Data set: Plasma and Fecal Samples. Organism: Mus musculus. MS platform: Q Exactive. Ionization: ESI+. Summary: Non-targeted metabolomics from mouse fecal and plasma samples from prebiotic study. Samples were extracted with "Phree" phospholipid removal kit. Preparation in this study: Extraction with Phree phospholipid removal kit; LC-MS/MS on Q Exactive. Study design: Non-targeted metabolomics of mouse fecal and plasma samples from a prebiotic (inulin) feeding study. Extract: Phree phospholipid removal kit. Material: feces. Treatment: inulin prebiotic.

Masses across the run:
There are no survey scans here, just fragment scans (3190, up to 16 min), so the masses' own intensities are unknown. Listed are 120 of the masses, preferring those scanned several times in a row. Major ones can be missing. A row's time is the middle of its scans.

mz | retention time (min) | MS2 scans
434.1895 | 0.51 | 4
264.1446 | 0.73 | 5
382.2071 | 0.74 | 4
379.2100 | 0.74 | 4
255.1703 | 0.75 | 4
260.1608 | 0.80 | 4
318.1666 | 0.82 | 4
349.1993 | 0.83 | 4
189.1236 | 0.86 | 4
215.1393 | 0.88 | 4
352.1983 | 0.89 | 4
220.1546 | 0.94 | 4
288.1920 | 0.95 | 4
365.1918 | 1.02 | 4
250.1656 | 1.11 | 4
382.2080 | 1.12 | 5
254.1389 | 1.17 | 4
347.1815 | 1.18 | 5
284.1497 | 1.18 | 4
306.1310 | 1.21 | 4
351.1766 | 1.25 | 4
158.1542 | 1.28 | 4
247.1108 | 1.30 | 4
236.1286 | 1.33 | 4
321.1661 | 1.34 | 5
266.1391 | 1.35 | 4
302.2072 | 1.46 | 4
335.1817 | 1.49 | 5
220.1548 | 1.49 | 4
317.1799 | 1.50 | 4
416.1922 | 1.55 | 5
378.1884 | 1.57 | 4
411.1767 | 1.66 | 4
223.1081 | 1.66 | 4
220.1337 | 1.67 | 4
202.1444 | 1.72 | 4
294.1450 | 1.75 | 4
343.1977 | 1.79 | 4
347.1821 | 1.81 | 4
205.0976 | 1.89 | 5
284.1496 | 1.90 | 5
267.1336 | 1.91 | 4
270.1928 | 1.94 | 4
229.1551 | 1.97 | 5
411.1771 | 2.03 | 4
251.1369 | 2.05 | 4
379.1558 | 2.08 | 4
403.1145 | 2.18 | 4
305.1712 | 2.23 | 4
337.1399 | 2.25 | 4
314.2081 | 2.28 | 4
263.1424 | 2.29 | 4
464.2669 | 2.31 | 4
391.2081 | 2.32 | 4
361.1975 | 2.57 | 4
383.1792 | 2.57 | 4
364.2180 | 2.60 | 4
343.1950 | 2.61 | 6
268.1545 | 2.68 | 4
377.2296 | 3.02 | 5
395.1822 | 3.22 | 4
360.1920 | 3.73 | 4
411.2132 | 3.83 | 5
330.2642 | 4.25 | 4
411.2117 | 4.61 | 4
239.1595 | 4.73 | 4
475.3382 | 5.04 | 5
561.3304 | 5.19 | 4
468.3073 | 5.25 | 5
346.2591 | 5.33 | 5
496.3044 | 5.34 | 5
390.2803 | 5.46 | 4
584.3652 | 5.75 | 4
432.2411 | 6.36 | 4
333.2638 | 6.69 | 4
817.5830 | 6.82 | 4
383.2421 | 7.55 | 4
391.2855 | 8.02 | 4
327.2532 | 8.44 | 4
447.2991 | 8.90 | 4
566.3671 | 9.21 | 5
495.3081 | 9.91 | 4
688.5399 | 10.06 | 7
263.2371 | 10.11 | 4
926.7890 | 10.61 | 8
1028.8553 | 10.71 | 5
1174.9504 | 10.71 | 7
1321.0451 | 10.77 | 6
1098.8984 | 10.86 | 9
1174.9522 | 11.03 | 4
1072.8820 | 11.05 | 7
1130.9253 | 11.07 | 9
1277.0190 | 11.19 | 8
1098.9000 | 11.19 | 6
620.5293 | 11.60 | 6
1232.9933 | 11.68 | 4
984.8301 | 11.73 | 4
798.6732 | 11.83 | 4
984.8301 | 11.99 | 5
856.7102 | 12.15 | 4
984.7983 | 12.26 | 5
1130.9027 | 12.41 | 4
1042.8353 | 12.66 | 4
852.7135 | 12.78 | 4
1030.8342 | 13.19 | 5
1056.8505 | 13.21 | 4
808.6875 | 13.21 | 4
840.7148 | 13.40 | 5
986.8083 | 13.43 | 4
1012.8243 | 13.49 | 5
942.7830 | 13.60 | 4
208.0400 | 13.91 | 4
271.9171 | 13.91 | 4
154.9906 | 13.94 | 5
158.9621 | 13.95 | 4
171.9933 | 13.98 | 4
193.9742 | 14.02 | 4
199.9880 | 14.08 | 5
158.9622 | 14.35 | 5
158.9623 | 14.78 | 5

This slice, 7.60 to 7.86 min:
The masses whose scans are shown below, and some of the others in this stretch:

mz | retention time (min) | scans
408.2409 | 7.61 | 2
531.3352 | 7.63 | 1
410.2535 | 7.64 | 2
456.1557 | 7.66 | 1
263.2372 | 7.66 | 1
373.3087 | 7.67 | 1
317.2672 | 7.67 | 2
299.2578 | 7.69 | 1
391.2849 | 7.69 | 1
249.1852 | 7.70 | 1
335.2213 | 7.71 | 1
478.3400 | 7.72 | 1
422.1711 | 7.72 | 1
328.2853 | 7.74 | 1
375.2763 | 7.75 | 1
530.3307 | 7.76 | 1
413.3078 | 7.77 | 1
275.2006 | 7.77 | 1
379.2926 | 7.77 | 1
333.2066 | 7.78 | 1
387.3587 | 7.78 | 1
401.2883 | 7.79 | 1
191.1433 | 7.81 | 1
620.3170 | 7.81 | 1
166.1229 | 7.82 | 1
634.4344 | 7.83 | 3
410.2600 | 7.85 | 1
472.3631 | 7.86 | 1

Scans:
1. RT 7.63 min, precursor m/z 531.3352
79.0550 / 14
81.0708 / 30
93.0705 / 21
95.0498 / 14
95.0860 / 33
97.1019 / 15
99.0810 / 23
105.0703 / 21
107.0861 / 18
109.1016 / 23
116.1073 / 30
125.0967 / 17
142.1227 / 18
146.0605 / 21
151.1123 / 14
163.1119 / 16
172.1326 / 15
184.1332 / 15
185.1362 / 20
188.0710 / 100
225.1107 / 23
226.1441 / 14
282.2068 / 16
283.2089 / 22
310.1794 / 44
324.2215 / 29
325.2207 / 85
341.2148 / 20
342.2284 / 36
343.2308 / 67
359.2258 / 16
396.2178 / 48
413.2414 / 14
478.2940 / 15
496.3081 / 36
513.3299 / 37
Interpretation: Fragments with one fitting formula: 151.1123 C10H15O+, 125.0967 C8H13O+, 116.1073 C6H14NO+, 109.1016 C8H13+, 107.0861 C8H11+, 105.0703 C8H9+, 99.0810 C6H11O+, 97.1019 C7H13+, 95.0860 C7H11+, 95.0498 C6H7O+, 93.0705 C7H9+, 81.0708 C6H9+, 79.0550 C6H7+.

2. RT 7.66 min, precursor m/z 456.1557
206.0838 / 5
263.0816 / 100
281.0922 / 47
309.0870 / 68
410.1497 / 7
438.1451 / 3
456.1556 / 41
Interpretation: Likely formula C26H21N3O5 ([M+H]+, ion C26H22N3O5+).
Ranked candidates for C26H21N3O5 [M+H]+: 0.21 O=C(NC(Cc1ccccc1)C(=O)O)c1cc2c([nH]c3ccccc32)c(-c2ccc(CO)o2)n1 (in silico); 0.79 not listed
Fragment ions: 456.1556: C26H22N3O5+ precursor; 410.1497: C25H20N3O3+; 309.0870: C17H13N2O4+; 281.0922: C16H13N2O3+; 263.0816: C16H11N2O2+

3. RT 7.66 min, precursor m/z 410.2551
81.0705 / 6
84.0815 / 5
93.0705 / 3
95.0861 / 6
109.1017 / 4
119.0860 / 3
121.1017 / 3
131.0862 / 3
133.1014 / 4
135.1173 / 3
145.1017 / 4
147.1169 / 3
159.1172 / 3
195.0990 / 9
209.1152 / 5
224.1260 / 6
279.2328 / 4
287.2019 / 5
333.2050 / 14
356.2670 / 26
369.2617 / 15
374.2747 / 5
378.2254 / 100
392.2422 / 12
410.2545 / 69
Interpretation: Fragments with one fitting formula: 95.0861 C7H11+, 84.0815 C5H10N+, 81.0705 C6H9+.

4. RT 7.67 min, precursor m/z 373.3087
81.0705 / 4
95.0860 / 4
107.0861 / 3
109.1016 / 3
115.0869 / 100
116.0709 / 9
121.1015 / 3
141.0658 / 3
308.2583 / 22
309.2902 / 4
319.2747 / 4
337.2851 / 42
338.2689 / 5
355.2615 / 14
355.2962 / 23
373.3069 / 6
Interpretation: Likely formula C20H40N2O4 ([M+H]+, ion C20H41N2O4+).
Fragment ions: 373.3069: C20H41N2O4+ precursor; 355.2962: C20H39N2O3+; 338.2689: C20H36NO3+; 337.2851: C20H37N2O2+; 309.2902: C19H37N2O+; 308.2583: C19H34NO2+; 116.0709: C5H10NO2+; 115.0869: C5H11N2O+

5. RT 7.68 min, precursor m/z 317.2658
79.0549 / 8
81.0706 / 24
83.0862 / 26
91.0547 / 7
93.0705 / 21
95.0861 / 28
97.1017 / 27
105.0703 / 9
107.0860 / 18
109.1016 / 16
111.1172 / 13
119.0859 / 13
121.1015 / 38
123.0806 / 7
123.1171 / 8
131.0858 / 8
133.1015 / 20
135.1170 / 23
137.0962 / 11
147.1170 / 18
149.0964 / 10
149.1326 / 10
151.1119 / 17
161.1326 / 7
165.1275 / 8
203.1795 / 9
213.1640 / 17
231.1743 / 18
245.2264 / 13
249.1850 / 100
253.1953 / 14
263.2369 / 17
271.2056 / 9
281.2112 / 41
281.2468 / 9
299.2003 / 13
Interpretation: Fragments with one fitting formula: 111.1172 C8H15+, 109.1016 C8H13+, 107.0860 C8H11+, 105.0703 C8H9+, 97.1017 C7H13+, 95.0861 C7H11+, 93.0705 C7H9+, 91.0547 C7H7+, 83.0862 C6H11+, 81.0706 C6H9+, 79.0549 C6H7+.

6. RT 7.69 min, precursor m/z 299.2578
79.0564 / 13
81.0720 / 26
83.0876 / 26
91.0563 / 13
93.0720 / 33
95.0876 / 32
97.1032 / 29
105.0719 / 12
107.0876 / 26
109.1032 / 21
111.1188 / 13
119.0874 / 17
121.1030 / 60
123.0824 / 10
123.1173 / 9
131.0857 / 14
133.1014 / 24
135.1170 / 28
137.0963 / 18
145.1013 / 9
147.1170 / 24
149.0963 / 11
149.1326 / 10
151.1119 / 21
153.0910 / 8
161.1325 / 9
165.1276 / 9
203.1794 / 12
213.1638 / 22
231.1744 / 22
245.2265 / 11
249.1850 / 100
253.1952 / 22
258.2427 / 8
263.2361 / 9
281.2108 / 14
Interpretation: Composition C18H35O3+; not identified further. A better scan would help confirm this. Some main peaks are unassigned, so the spectrum may be mixed.

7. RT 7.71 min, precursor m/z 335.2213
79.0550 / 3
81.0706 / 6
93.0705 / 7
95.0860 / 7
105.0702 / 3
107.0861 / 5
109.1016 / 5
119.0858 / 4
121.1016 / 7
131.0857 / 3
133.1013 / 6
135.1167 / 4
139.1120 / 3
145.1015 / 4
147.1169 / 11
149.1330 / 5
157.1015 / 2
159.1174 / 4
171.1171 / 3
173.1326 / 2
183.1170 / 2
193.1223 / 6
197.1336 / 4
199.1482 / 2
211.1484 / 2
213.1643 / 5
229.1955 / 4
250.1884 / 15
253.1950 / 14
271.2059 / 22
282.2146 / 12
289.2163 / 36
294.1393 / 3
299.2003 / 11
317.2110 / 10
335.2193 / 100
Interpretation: Neutral losses: H2O to 317.2110, 2 H2O to 299.2003, CH2O2 to 289.2163, CH2O2 + H2O to 271.2059. Fragments with one fitting formula: 173.1326 C13H17+, 171.1171 C13H15+, 159.1174 C12H15+, 157.1015 C12H13+, 149.1330 C11H17+, 147.1169 C11H15+, 145.1015 C11H13+, 139.1120 C9H15O+, 135.1167 C10H15+, 133.1013 C10H13+, 131.0857 C10H11+, 121.1016 C9H13+, 119.0858 C9H11+, 109.1016 C8H13+, 107.0861 C8H11+, 105.0702 C8H9+, 95.0860 C7H11+, 93.0705 C7H9+, 81.0706 C6H9+, 79.0550 C6H7+.

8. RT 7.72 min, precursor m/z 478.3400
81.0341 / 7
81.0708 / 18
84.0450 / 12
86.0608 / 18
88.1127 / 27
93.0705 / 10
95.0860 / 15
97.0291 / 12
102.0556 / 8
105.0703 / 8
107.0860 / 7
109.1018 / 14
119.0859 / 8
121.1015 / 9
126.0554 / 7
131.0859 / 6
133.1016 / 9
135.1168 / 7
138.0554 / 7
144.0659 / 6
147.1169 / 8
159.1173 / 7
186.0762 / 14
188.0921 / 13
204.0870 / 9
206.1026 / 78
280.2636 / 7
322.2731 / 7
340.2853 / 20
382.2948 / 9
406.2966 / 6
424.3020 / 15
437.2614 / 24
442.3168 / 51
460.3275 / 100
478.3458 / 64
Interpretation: Tentative formulas, best first: C24H48NO8+, score 0.55. Assuming C24H48NO8+: assigned product ions: 460.3275 C24H46NO7+, 442.3168 C24H44NO6+, 406.2966 C24H40NO4+, 382.2948 C22H40NO4+, 340.2853 C20H38NO3+, 280.2636 C18H34NO+, 206.1026 C8H16NO5+, 204.0870 C8H14NO5+, 188.0921 C8H14NO4+, 186.0762 C8H12NO4+, 159.1173 C12H15+, 147.1169 C11H15+, 144.0659 C6H10NO3+, 138.0554 C7H8NO2+, 135.1168 C10H15+, 133.1016 C10H13+, 131.0859 C10H11+, 126.0554 C6H8NO2+, 121.1015 C9H13+, 119.0859 C9H11+, 109.1018 C8H13+, 107.0860 C8H11+, 105.0703 C8H9+, 102.0556 C4H8NO2+, 97.0291 C5H5O2+, 95.0860 C7H11+, 93.0705 C7H9+, 88.1127 C5H14N+, 86.0608 C4H8NO+, 84.0450 C4H6NO+, 81.0708 C6H9+, 81.0341 C5H5O+.

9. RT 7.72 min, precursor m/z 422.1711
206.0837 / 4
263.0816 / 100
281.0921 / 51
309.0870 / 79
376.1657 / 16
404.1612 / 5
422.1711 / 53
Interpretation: Likely formula C23H23N3O5 ([M+H]+, ion C23H24N3O5+).
Ranked candidates for C23H23N3O5 [M+H]+: 0.11 CC(C)CC(NC(=O)c1cc2c([nH]c3ccccc32)c(-c2ccc(CO)o2)n1)C(=O)O (in silico); 0.08 CCC(C)C(NC(=O)c1cc2c([nH]c3ccccc32)c(-c2ccc(CO)o2)n1)C(=O)O (in silico); 0.81 not listed
Fragment ions: 422.1711: C23H24N3O5+ precursor; 404.1612: C23H22N3O4+; 376.1657: C22H22N3O3+; 309.0870: C17H13N2O4+; 281.0921: C16H13N2O3+; 263.0816: C16H11N2O2+

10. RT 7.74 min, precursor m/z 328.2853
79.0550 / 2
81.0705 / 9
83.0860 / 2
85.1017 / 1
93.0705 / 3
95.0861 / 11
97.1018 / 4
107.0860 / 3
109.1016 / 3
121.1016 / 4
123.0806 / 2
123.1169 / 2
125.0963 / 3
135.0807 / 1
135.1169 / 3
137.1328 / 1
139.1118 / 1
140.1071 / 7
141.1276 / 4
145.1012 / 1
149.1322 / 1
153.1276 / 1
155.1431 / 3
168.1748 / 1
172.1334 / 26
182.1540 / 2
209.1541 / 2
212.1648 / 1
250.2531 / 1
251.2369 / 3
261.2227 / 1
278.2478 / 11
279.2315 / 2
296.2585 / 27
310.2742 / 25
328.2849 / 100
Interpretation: Likely formula C19H37NO3 ([M+H]+, ion C19H38NO3+).
Fragment ions: 328.2849: C19H38NO3+ precursor; 310.2742: C19H36NO2+; 296.2585: C18H34NO2+; 279.2315: C18H31O2+; 278.2478: C18H32NO+; 261.2227: C18H29O+; 251.2369: C17H31O+; 182.1540: C11H20NO+; 172.1334: C9H18NO2+; 168.1748: C11H22N+; 155.1431: C10H19O+; 153.1276: C10H17O+; 149.1322: C11H17+; 145.1012: C11H13+; 141.1276: C9H17O+; 140.1071: C8H14NO+; 135.1169: C10H15+; 135.0807: C9H11O+; 125.0963: C8H13O+; 123.1169: C9H15+; 123.0806: C8H11O+; 121.1016: C9H13+; 109.1016: C8H13+; 107.0860: C8H11+; 97.1018: C7H13+; 95.0861: C7H11+; 93.0705: C7H9+; 85.1017: C6H13+; 83.0860: C6H11+; 81.0705: C6H9+; 79.0550: C6H7+

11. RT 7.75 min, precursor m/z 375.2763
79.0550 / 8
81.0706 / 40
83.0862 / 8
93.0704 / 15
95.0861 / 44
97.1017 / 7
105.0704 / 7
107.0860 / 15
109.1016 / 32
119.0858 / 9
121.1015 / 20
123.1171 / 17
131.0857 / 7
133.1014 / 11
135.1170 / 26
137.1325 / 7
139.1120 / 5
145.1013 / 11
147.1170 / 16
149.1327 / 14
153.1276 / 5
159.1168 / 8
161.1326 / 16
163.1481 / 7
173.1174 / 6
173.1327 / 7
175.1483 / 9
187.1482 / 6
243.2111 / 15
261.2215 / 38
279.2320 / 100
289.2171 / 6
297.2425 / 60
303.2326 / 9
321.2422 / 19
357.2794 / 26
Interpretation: Likely formula C20H38O6 ([M+H]+, ion C20H39O6+). Likely class: Fatty Acyls.
Fragment ions: 321.2422: C20H33O3+; 303.2326: C20H31O2+; 297.2425: C18H33O3+; 289.2171: C19H29O2+; 279.2320: C18H31O2+; 261.2215: C18H29O+; 243.2111: C18H27+; 187.1482: C14H19+; 175.1483: C13H19+; 173.1327: C13H17+; 173.1174: C9H17O3+; 163.1481: C12H19+; 161.1326: C12H17+; 159.1168: C12H15+; 153.1276: C10H17O+; 149.1327: C11H17+; 147.1170: C11H15+; 145.1013: C11H13+; 139.1120: C9H15O+; 137.1325: C10H17+; 135.1170: C10H15+; 133.1014: C10H13+; 131.0857: C10H11+; 123.1171: C9H15+; 121.1015: C9H13+; 119.0858: C9H11+; 109.1016: C8H13+; 107.0860: C8H11+; 105.0704: C8H9+; 97.1017: C7H13+; 95.0861: C7H11+; 93.0704: C7H9+; 83.0862: C6H11+; 81.0706: C6H9+; 79.0550: C6H7+

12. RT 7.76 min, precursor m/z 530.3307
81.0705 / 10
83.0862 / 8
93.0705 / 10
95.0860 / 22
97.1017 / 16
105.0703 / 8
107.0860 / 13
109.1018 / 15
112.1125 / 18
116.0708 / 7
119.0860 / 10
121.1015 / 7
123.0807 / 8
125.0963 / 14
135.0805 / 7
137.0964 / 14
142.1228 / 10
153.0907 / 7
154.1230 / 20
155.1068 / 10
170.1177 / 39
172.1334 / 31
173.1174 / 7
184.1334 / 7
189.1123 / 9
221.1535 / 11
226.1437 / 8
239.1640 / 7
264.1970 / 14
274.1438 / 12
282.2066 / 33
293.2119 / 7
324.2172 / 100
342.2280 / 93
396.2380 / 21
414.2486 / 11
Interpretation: Best ion formula, uncertain: C27H48NO9+.
Fragment ions: 414.2486: C21H36NO7+; 396.2380: C21H34NO6+; 342.2280: C18H32NO5+; 324.2172: C18H30NO4+; 293.2119: C18H29O3+; 282.2066: C16H28NO3+; 274.1438: C16H20NO3+; 264.1970: C16H26NO2+; 239.1640: C14H23O3+; 226.1437: C12H20NO3+; 221.1535: C14H21O2+; 189.1123: C9H17O4+; 184.1334: C10H18NO2+; 173.1174: C9H17O3+; 172.1334: C9H18NO2+; 170.1177: C9H16NO2+; 155.1068: C9H15O2+; 154.1230: C9H16NO+; 153.0907: C9H13O2+; 142.1228: C8H16NO+; 137.0964: C9H13O+; 135.0805: C9H11O+; 125.0963: C8H13O+; 123.0807: C8H11O+; 121.1015: C9H13+; 119.0860: C9H11+; 116.0708: C5H10NO2+; 112.1125: C7H14N+; 109.1018: C8H13+; 107.0860: C8H11+; 105.0703: C8H9+; 97.1017: C7H13+; 95.0860: C7H11+; 93.0705: C7H9+; 83.0862: C6H11+; 81.0705: C6H9+

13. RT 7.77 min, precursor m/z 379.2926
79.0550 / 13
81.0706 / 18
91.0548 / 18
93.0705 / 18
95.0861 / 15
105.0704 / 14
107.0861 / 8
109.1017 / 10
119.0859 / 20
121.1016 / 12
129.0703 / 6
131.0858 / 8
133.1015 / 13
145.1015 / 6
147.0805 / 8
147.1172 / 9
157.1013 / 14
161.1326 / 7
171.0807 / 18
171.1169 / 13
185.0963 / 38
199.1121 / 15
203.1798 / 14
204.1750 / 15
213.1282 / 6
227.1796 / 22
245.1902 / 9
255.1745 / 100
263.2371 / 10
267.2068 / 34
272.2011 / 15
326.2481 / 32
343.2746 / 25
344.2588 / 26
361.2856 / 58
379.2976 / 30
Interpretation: Fragments with one fitting formula: 171.1169 C13H15+, 161.1326 C12H17+, 157.1013 C12H13+, 147.1172 C11H15+, 145.1015 C11H13+, 133.1015 C10H13+, 131.0858 C10H11+, 129.0703 C10H9+, 121.1016 C9H13+, 119.0859 C9H11+, 109.1017 C8H13+, 107.0861 C8H11+, 105.0704 C8H9+, 95.0861 C7H11+, 93.0705 C7H9+, 91.0548 C7H7+, 81.0706 C6H9+, 79.0550 C6H7+.

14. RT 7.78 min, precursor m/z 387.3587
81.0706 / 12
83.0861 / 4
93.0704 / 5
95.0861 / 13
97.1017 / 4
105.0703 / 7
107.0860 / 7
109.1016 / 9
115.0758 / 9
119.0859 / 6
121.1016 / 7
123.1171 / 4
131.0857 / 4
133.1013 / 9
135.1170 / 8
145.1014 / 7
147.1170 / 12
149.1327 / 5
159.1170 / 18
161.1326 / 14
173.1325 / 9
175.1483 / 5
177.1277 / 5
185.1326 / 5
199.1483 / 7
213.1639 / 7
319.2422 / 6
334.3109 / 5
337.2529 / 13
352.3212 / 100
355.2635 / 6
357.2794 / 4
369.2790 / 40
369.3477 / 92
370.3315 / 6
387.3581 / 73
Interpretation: Likely formula C22H46N2O3 ([M+H]+, ion C22H47N2O3+).
Fragment ions: 387.3581: C22H47N2O3+ precursor; 370.3315: C22H44NO3+; 369.3477: C22H45N2O2+; 352.3212: C22H42NO2+; 334.3109: C22H40NO+; 199.1483: C15H19+; 185.1326: C14H17+; 177.1277: C12H17O+; 175.1483: C13H19+; 173.1325: C13H17+; 161.1326: C12H17+; 159.1170: C12H15+; 149.1327: C11H17+; 147.1170: C11H15+; 145.1014: C11H13+; 135.1170: C10H15+; 133.1013: C10H13+; 131.0857: C10H11+; 121.1016: C9H13+; 119.0859: C9H11+; 115.0758: C6H11O2+; 109.1016: C8H13+; 107.0860: C8H11+; 105.0703: C8H9+; 95.0861: C7H11+; 93.0704: C7H9+; 81.0706: C6H9+

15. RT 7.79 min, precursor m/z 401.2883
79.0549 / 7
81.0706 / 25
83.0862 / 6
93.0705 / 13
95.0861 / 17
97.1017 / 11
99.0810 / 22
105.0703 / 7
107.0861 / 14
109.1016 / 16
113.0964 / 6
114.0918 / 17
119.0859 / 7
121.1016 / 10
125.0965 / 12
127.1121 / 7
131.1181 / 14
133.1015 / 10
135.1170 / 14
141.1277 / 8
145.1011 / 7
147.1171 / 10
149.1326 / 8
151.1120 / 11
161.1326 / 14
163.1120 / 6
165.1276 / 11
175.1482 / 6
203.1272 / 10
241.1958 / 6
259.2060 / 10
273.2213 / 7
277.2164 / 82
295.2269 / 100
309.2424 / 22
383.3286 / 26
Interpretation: Fragments with one fitting formula: 163.1120 C11H15O+, 161.1326 C12H17+, 151.1120 C10H15O+, 149.1326 C11H17+, 147.1171 C11H15+, 145.1011 C11H13+, 141.1277 C9H17O+, 135.1170 C10H15+, 133.1015 C10H13+, 131.1181 C6H15N2O+, 127.1121 C8H15O+, 125.0965 C8H13O+, 121.1016 C9H13+, 119.0859 C9H11+, 114.0918 C6H12NO+, 113.0964 C7H13O+, 109.1016 C8H13+, 107.0861 C8H11+, 105.0703 C8H9+, 99.0810 C6H11O+, 97.1017 C7H13+, 95.0861 C7H11+, 93.0705 C7H9+, 83.0862 C6H11+, 81.0706 C6H9+, 79.0549 C6H7+.

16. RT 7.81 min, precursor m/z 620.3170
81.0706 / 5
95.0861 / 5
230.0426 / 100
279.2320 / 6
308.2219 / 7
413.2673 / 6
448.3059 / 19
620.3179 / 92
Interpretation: Fragments with one fitting formula: 95.0861 C7H11+, 81.0706 C6H9+.

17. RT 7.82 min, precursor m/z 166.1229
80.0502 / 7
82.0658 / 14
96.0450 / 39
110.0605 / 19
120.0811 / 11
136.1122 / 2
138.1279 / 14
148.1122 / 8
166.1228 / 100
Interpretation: Composition C10H16NO+; not identified further.
Fragment ions: 166.1228: C10H16NO+ precursor; 148.1122: C10H14N+; 138.1279: C9H16N+; 136.1122: C9H14N+; 120.0811: C8H10N+; 110.0605: C6H8NO+; 96.0450: C5H6NO+; 82.0658: C5H8N+; 80.0502: C5H6N+

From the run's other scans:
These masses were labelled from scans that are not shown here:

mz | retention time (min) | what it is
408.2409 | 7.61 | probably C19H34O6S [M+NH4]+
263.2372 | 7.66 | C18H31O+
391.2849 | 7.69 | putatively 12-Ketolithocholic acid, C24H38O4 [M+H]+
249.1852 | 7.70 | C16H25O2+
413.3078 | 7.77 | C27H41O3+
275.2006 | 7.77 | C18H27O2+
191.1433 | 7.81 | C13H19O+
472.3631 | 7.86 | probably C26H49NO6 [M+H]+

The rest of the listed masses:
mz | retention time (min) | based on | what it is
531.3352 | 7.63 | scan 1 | not assigned
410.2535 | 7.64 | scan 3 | not assigned
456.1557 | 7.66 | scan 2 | probably C26H21N3O5 [M+H]+
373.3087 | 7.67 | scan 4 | probably C20H40N2O4 [M+H]+
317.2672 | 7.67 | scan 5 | not assigned
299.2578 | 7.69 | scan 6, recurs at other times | probably C18H35O3+ (the spectrum may be mixed) (perhaps background, or a peak's tail)
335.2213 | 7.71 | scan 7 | not assigned
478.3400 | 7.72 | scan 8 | not assigned
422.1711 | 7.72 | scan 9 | probably C23H23N3O5 [M+H]+
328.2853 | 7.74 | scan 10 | probably C19H37NO3 [M+H]+
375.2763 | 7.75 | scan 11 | probably C20H38O6 [M+H]+
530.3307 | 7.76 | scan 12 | tentatively C27H48NO9+
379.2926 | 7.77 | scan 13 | not assigned
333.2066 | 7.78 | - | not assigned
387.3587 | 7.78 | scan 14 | probably C22H46N2O3 [M+H]+
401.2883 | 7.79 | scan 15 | not assigned
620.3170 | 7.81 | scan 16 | not assigned
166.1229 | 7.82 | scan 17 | C10H16NO+
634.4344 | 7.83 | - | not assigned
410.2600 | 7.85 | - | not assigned